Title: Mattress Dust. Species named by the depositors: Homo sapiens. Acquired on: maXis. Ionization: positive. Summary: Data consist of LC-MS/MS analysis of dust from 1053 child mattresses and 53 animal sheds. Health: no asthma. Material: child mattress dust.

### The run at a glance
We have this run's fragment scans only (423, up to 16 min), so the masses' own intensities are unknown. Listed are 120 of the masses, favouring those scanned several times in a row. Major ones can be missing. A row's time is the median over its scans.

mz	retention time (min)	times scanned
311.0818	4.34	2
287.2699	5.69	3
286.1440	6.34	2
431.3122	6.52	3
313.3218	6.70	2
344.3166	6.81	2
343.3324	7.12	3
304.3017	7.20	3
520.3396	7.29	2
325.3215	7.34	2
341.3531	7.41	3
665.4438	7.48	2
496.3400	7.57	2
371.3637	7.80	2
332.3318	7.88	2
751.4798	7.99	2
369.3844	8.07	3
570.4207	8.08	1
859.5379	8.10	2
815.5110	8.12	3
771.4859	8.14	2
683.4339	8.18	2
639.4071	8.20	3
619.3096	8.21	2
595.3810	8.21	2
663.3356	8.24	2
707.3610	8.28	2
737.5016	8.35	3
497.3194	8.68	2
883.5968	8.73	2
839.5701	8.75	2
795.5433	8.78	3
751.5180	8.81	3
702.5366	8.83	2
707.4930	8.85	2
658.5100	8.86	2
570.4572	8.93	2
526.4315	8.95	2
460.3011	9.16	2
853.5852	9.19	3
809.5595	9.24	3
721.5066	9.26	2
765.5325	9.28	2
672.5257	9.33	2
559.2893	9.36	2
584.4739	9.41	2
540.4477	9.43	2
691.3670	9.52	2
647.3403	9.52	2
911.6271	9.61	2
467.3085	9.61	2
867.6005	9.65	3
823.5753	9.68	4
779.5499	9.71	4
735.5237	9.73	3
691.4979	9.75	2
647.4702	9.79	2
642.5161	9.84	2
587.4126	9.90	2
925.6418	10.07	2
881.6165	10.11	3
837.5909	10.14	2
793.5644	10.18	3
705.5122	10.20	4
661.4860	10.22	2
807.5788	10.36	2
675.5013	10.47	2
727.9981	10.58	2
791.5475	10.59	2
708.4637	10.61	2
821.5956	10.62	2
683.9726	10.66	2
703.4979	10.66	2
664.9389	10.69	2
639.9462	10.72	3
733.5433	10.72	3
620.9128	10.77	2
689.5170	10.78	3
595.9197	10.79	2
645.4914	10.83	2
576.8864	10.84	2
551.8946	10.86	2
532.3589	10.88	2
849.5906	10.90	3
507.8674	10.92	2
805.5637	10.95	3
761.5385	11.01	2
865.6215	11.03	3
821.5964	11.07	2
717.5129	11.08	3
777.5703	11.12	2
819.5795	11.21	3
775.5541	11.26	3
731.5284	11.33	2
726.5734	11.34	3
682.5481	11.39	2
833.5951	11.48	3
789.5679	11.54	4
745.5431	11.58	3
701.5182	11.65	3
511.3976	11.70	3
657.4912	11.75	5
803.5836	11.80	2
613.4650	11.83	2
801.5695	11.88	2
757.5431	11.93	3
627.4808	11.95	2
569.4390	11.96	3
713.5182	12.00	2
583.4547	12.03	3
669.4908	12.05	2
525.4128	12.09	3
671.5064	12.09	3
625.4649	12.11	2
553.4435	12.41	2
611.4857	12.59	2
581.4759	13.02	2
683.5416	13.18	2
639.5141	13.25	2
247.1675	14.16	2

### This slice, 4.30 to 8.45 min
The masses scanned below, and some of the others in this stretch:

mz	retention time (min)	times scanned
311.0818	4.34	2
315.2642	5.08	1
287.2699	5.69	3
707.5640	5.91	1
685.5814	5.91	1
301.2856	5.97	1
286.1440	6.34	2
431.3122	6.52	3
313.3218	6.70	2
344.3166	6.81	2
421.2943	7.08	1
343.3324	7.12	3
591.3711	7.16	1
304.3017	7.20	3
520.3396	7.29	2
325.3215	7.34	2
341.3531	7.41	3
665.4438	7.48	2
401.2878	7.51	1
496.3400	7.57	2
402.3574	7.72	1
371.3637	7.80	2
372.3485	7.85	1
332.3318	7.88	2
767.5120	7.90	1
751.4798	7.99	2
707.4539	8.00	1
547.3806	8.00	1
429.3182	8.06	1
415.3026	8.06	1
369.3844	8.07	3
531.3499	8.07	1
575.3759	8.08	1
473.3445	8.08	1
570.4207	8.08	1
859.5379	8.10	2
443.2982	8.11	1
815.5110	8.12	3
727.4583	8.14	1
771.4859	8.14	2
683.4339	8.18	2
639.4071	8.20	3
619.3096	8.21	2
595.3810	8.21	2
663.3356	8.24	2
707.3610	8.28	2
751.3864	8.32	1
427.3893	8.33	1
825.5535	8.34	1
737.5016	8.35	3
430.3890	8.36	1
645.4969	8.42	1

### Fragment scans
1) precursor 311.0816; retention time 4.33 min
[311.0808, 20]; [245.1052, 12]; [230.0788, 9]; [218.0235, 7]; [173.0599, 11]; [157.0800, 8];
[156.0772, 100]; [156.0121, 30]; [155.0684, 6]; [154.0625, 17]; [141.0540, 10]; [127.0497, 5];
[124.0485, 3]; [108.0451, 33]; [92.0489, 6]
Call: [M+H]+ of C12H14N4O4S, probably Sulfadimethoxine, COc1cc(NS(=O)(=O)c2ccc(N)cc2)nc(OC)n1.
Peak formulas, by exact mass: m/z 311.0808 C12H15N4O4S+ (precursor); m/z 245.1052 C12H13N4O2+ (H2O2S lost); m/z 218.0235 C6H8N3O4S+ (piece *S(=O)(=O)Nc1cc(OC)nc(OC)n1); m/z 156.0772 C6H10N3O2+ (piece *Nc1cc(OC)nc(OC)n1); m/z 156.0121 C6H6NO2S+ (piece *S(=O)(=O)c1ccc(N)cc1); m/z 141.0540 C7H9O3+; m/z 127.0497 C5H7N2O2+; m/z 108.0451 C6H6NO+; m/z 92.0489 C6H6N+ (piece *c1ccc(N)cc1)
Chance of each structure for C12H14N4O4S [M+H]+: Sulfadimethoxine, COc1cc(NS(=O)(=O)c2ccc(N)cc2)nc(OC)n1 0.78; sulphamoprine, COc1cc(OC)nc(NS(=O)(=O)c2ccc(N)cc2)n1 0.09; Sulfadoxine, COc1ncnc(NS(=O)(=O)c2ccc(N)cc2)c1OC 0.05; not listed 0.08

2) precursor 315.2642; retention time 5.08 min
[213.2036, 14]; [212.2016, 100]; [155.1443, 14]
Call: Tentatively 2-[3-(decanoylamino)propyl-dimethylazaniumyl]acetate, CCCCCCCCCC(=O)NCCC[N+](C)(C)CC(=O)[O-] (C17H34N2O3, [M+H]+).
Peak formulas, by exact mass: m/z 212.2016 C13H26NO+; m/z 155.1443 C10H19O+
Chance of each structure for C17H34N2O3 [M+H]+: 2-[3-(decanoylamino)propyl-dimethylazaniumyl]acetate, CCCCCCCCCC(=O)NCCC[N+](C)(C)CC(=O)[O-] 0.54; not listed 0.46

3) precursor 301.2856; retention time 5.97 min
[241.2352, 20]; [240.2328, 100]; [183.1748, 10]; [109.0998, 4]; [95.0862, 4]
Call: [M+H]+ of C17H36N2O2; probably lauramidopropyl dimethylamine oxide, CCCCCCCCCCCC(=O)NCCC[N+](C)(C)[O-] or a near isomer.
Peak formulas, by exact mass: m/z 240.2328 C15H30NO+ (C2H7NO lost); m/z 183.1748 C12H23O+

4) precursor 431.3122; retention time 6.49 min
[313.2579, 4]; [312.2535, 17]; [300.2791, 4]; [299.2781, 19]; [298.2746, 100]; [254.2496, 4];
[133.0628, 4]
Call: [M+H]+ of C22H42N2O6; a weak lead is CCCCCCCCCCCCCC(=O)N(CCO)CCN(CC(=O)O)CC(=O)O or something close to it.
Peak formulas, by exact mass: m/z 312.2535 C18H34NO3+; m/z 298.2746 C18H36NO2+

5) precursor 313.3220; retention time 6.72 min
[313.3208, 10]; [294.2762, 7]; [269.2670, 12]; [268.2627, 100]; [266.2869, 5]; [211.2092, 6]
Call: [M+H]+ of C19H40N2O; probably N-[3-(dimethylamino)propyl]tetradecanamide, CCCCCCCCCCCCCC(=O)NCCCN(C)C or a near isomer.
Peak formulas, by exact mass: m/z 313.3208 C19H41N2O+ (precursor); m/z 268.2627 C17H34NO+ (C2H7N lost); m/z 266.2869 C18H36N+ (CH5NO lost)

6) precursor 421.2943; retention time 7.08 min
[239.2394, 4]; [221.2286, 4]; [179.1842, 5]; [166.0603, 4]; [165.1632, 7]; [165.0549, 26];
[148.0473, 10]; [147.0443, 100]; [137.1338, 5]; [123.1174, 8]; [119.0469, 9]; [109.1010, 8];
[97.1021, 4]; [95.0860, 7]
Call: [M+H]+ of C25H40O5; a weak lead is O=C(C=Cc1ccc(O)cc1)OC(CCCCCCO)CCCCCCCCCO or something close to it.
Peak formulas, by exact mass: m/z 165.1632 C12H21+; m/z 165.0549 C9H9O3+; m/z 147.0443 C9H7O2+; m/z 137.1338 C10H17+; m/z 123.1174 C9H15+; m/z 109.1010 C8H13+; m/z 95.0860 C7H11+
Chance of each structure for C25H40O5 [M+H]+: O=C(C=Cc1ccc(O)cc1)OC(CCCCCCO)CCCCCCCCCO 0.32; not listed 0.68

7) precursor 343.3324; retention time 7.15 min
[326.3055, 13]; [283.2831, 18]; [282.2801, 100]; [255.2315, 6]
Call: Ion C20H43N2O2+, likely [M+H]+ of C20H42N2O2; structure open.
Peak formulas, by exact mass: m/z 326.3055 C20H40NO2+ (NH3 lost); m/z 282.2801 C18H36NO+ (C2H7NO lost); m/z 255.2315 C16H31O2+ (C4H12N2 lost)

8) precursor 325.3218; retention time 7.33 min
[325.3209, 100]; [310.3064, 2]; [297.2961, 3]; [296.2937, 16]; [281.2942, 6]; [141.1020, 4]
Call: Ion C20H41N2O+, likely [M+H]+ of C20H40N2O; structure open.
Peak formulas, by exact mass: m/z 325.3209 C20H41N2O+ (precursor); m/z 296.2937 C19H38NO+ (CH3N lost); m/z 281.2942 C18H37N2+ (C2H4O lost); m/z 141.1020 C7H13N2O+
Chance of each structure for C20H40N2O [M+H]+: 2-(2-pentadecyl-4,5-dihydroimidazol-1-yl)ethanol, CCCCCCCCCCCCCCCC1=NCCN1CCO 0.35; not listed 0.65

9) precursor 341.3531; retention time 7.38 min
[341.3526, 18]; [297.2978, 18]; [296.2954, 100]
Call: Ion C21H45N2O+, likely [M+H]+ of C21H44N2O; structure open.
Peak formulas, by exact mass: m/z 341.3526 C21H45N2O+ (precursor); m/z 296.2954 C19H38NO+ (C2H7N lost)
Chance of each structure for C21H44N2O [M+H]+: N-[3-(dimethylamino)propyl]hexadecanamide, CCCCCCCCCCCCCCCC(=O)NCCCN(C)C 0.42; N-[2-(dimethylamino)ethyl]-N-methylhexadecanamide, CCCCCCCCCCCCCCCC(=O)N(C)CCN(C)C 0.05; N-[2-(dimethylamino)ethyl]heptadecanamide, CCCCCCCCCCCCCCCCC(=O)NCCN(C)C 0.04; not listed 0.49

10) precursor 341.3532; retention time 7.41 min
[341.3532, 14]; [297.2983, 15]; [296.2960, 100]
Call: [M+H]+ of C21H44N2O; a weak lead is N-[3-(dimethylamino)propyl]hexadecanamide, CCCCCCCCCCCCCCCC(=O)NCCCN(C)C or something close to it. Class: Fatty Acyls.
Peak formulas, by exact mass: m/z 341.3532 C21H45N2O+ (precursor); m/z 296.2960 C19H38NO+ (C2H7N lost)

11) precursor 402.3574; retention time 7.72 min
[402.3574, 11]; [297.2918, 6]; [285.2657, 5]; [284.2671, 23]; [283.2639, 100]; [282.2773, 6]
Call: [M]+ of C23H48NO4; probably 2-hexadecanoyloxyethyl-bis(2-hydroxyethyl)-methylazanium, CCCCCCCCCCCCCCCC(=O)OCC[N+](C)(CCO)CCO or a near isomer.
Peak formulas, by exact mass: m/z 402.3574 C23H48NO4+ (precursor); m/z 283.2639 C18H35O2+; m/z 282.2773 C18H36NO+

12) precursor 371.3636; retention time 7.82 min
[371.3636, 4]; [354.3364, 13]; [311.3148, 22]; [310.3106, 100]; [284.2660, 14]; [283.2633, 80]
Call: Ion C22H47N2O2+, likely [M+H]+ of C22H46N2O2; structure open.
Peak formulas, by exact mass: m/z 371.3636 C22H47N2O2+ (precursor); m/z 354.3364 C22H44NO2+ (NH3 lost); m/z 310.3106 C20H40NO+ (C2H7NO lost); m/z 283.2633 C18H35O2+ (C4H12N2 lost)

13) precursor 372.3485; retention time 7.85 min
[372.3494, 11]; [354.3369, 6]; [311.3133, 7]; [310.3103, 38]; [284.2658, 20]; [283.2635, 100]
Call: Ion C22H46NO3+, likely [M+H]+ of C22H45NO3; structure open.
Peak formulas, by exact mass: m/z 372.3494 C22H46NO3+ (precursor); m/z 354.3369 C22H44NO2+ (H2O lost); m/z 310.3103 C20H40NO+ (C2H6O2 lost); m/z 283.2635 C18H35O2+ (C4H11NO lost)
Chance of each structure for C22H46NO3 [M]+: 2-hexadecanoyloxyethyl-(2-hydroxyethyl)-dimethylazanium, CCCCCCCCCCCCCCCC(=O)OCC[N+](C)(C)CCO 0.11; not listed 0.89

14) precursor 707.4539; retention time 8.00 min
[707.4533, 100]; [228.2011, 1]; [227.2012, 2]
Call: [M+Na]+ of C34H68O13; probably CCCCCCCCCCCC(=O)OCCOCCOCCOCCOCCOCCOCCOCCOCCOCCOCCO or a near isomer.
Peak formulas, by exact mass: m/z 707.4533 C34H68NaO13+ (precursor); m/z 227.2012 C14H27O2+

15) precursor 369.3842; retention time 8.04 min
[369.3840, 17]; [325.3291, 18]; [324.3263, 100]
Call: [M+H]+ of C23H48N2O; probably Stearamidopropyl dimethylamine, CCCCCCCCCCCCCCCCCC(=O)NCCCN(C)C or a near isomer.
Peak formulas, by exact mass: m/z 369.3840 C23H49N2O+ (precursor); m/z 324.3263 C21H42NO+ (C2H7N lost)

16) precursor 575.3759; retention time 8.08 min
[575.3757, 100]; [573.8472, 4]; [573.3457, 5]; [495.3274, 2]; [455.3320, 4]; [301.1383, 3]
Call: Composition C28H56NaO10+; not identified further. Another ion of the same compound would help confirm this.

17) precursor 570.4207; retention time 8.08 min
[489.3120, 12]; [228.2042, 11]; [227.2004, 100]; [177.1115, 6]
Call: [M+NH4]+ of C28H56O10; probably CCCCCCCCCCCC(=O)OCCOCCOCCOCCOCCOCCOCCOCCO or a near isomer.
Peak formulas, by exact mass: m/z 227.2004 C14H27O2+; m/z 177.1115 C8H17O4+

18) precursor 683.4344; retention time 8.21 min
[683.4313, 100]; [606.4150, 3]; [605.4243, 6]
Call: Best ion formula, uncertain: C37H63O11+. A better scan would help confirm this.

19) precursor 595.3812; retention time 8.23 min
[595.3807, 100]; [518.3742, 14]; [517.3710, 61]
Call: Composition C31H56NaO9+; not identified further. Another ion of the same compound would help confirm this.

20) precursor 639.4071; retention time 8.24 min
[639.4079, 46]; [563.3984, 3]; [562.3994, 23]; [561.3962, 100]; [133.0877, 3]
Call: Best ion formula, uncertain: C33H60NaO10+. Another ion of the same compound would help confirm this.

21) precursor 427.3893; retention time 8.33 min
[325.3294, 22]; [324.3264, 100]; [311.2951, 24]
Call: [M+H]+ of C25H50N2O3; a weak lead is carboxymethyl-dimethyl-[3-(octadecanoylamino)propyl]azanium, CCCCCCCCCCCCCCCCCC(=O)NCCC[N+](C)(C)CC(=O)[O-] or something close to it.
Peak formulas, by exact mass: m/z 324.3264 C21H42NO+; m/z 311.2951 C20H39O2+

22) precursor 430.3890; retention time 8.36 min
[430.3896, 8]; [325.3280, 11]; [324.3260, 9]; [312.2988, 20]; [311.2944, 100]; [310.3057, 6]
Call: [M]+ of C25H52NO4; a weak lead is bis(2-hydroxyethyl)-methyl-(2-octadecanoyloxyethyl)azanium, CCCCCCCCCCCCCCCCCC(=O)OCC[N+](C)(CCO)CCO or something close to it.
Peak formulas, by exact mass: m/z 430.3896 C25H52NO4+ (precursor); m/z 324.3260 C21H42NO+; m/z 311.2944 C20H39O2+

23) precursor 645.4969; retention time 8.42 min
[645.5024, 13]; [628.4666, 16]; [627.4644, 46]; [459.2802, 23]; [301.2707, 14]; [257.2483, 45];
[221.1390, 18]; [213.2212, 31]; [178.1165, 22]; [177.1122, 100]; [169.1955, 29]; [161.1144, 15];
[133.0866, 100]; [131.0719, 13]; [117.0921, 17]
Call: Candidate ion formulas, none certain: C34H69N4O5S+, score 0.19; C37H65N4O5+, score 0.16. Small ions: 169.1955 C12H25+.

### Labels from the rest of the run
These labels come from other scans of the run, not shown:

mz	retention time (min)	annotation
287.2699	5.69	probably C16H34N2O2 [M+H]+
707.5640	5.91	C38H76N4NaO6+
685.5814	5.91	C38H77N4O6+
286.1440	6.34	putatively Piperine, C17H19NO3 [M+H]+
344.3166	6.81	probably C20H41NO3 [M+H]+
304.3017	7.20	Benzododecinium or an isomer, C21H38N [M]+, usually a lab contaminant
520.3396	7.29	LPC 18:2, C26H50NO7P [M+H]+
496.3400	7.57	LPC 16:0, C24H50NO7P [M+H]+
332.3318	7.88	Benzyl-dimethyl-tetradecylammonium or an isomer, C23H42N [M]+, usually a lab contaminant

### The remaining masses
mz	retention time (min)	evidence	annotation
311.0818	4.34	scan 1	likely Sulfadimethoxine, C12H14N4O4S [M+H]+, often an added standard
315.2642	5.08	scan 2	tentatively 2-[3-(decanoylamino)propyl-dimethylazaniumyl]acetate, C17H34N2O3 [M+H]+, usually a lab contaminant
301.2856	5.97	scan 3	likely lauramidopropyl dimethylamine oxide or an isomer, C17H36N2O2 [M+H]+, usually a lab contaminant
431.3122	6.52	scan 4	tentatively CCCCCCCCCCCCCC(=O)N(CCO)CCN(CC(=O)O)CC(=O)O or an isomer, C22H42N2O6 [M+H]+, usually a lab contaminant
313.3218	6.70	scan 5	likely N-[3-(dimethylamino)propyl]tetradecanamide or an isomer, C19H40N2O [M+H]+, usually a lab contaminant
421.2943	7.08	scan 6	tentatively O=C(C=Cc1ccc(O)cc1)OC(CCCCCCO)CCCCCCCCCO or an isomer, C25H40O5 [M+H]+
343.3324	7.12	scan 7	probably C20H42N2O2 [M+H]+
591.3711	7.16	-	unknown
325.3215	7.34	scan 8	probably C20H40N2O [M+H]+
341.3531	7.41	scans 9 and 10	tentatively N-[3-(dimethylamino)propyl]hexadecanamide or an isomer, C21H44N2O [M+H]+, usually a lab contaminant
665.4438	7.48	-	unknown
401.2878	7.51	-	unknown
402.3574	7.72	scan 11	likely 2-hexadecanoyloxyethyl-bis(2-hydroxyethyl)-methylazanium or an isomer, C23H48NO4 [M]+, usually a lab contaminant
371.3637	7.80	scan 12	probably C22H46N2O2 [M+H]+
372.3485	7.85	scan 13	probably C22H45NO3 [M+H]+
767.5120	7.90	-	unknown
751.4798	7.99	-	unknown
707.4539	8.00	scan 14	likely CCCCCCCCCCCC(=O)OCCOCCOCCOCCOCCOCCOCCOCCOCCOCCOCCO or an isomer, C34H68O13 [M+Na]+, usually a lab contaminant
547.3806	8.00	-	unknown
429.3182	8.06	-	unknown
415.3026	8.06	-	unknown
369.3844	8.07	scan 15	likely Stearamidopropyl dimethylamine or an isomer, C23H48N2O [M+H]+, usually a lab contaminant
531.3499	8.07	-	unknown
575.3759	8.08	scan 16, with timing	probably [M+Na]+ of the molecule that gives 570.4207 (likely CCCCCCCCCCCC(=O)OCCOCCOCCOCCOCCOCCOCCOCCO or an isomer), usually a lab contaminant
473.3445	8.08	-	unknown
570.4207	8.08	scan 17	likely CCCCCCCCCCCC(=O)OCCOCCOCCOCCOCCOCCOCCOCCO or an isomer, C28H56O10 [M+NH4]+, usually a lab contaminant
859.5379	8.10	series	likely an ethoxylated polymer, one of a series 44.026 Da apart in neutral mass
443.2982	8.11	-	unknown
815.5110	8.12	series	likely an ethoxylated polymer, one of a series 44.026 Da apart in neutral mass
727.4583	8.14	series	likely an ethoxylated polymer, one of a series 44.026 Da apart in neutral mass
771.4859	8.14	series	likely an ethoxylated polymer, one of a series 44.026 Da apart in neutral mass
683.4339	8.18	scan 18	tentatively C37H63O11+, in a PEG-type series, so probably a contaminant
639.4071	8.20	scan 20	tentatively C33H60NaO10+, in a PEG-type series, so probably a contaminant
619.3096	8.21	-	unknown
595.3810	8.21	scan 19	probably C31H56NaO9+, in a PEG-type series, so probably a contaminant
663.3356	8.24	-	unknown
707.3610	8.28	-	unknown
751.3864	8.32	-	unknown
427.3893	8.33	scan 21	tentatively carboxymethyl-dimethyl-[3-(octadecanoylamino)propyl]azanium or an isomer, C25H50N2O3 [M+H]+, usually a lab contaminant
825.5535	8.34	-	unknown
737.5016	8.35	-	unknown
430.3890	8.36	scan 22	tentatively bis(2-hydroxyethyl)-methyl-(2-octadecanoyloxyethyl)azanium or an isomer, C25H52NO4 [M]+, usually a lab contaminant
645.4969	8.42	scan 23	unknown

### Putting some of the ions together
- At 8.08 min, 2 masses probably come from one molecule, likely CCCCCCCCCCCC(=O)OCCOCCOCCOCCOCCOCCOCCOCCO or an isomer (C28H56O10), usually a lab contaminant: 570.4207 [M+NH4]+ and 575.3759 [M+Na]+.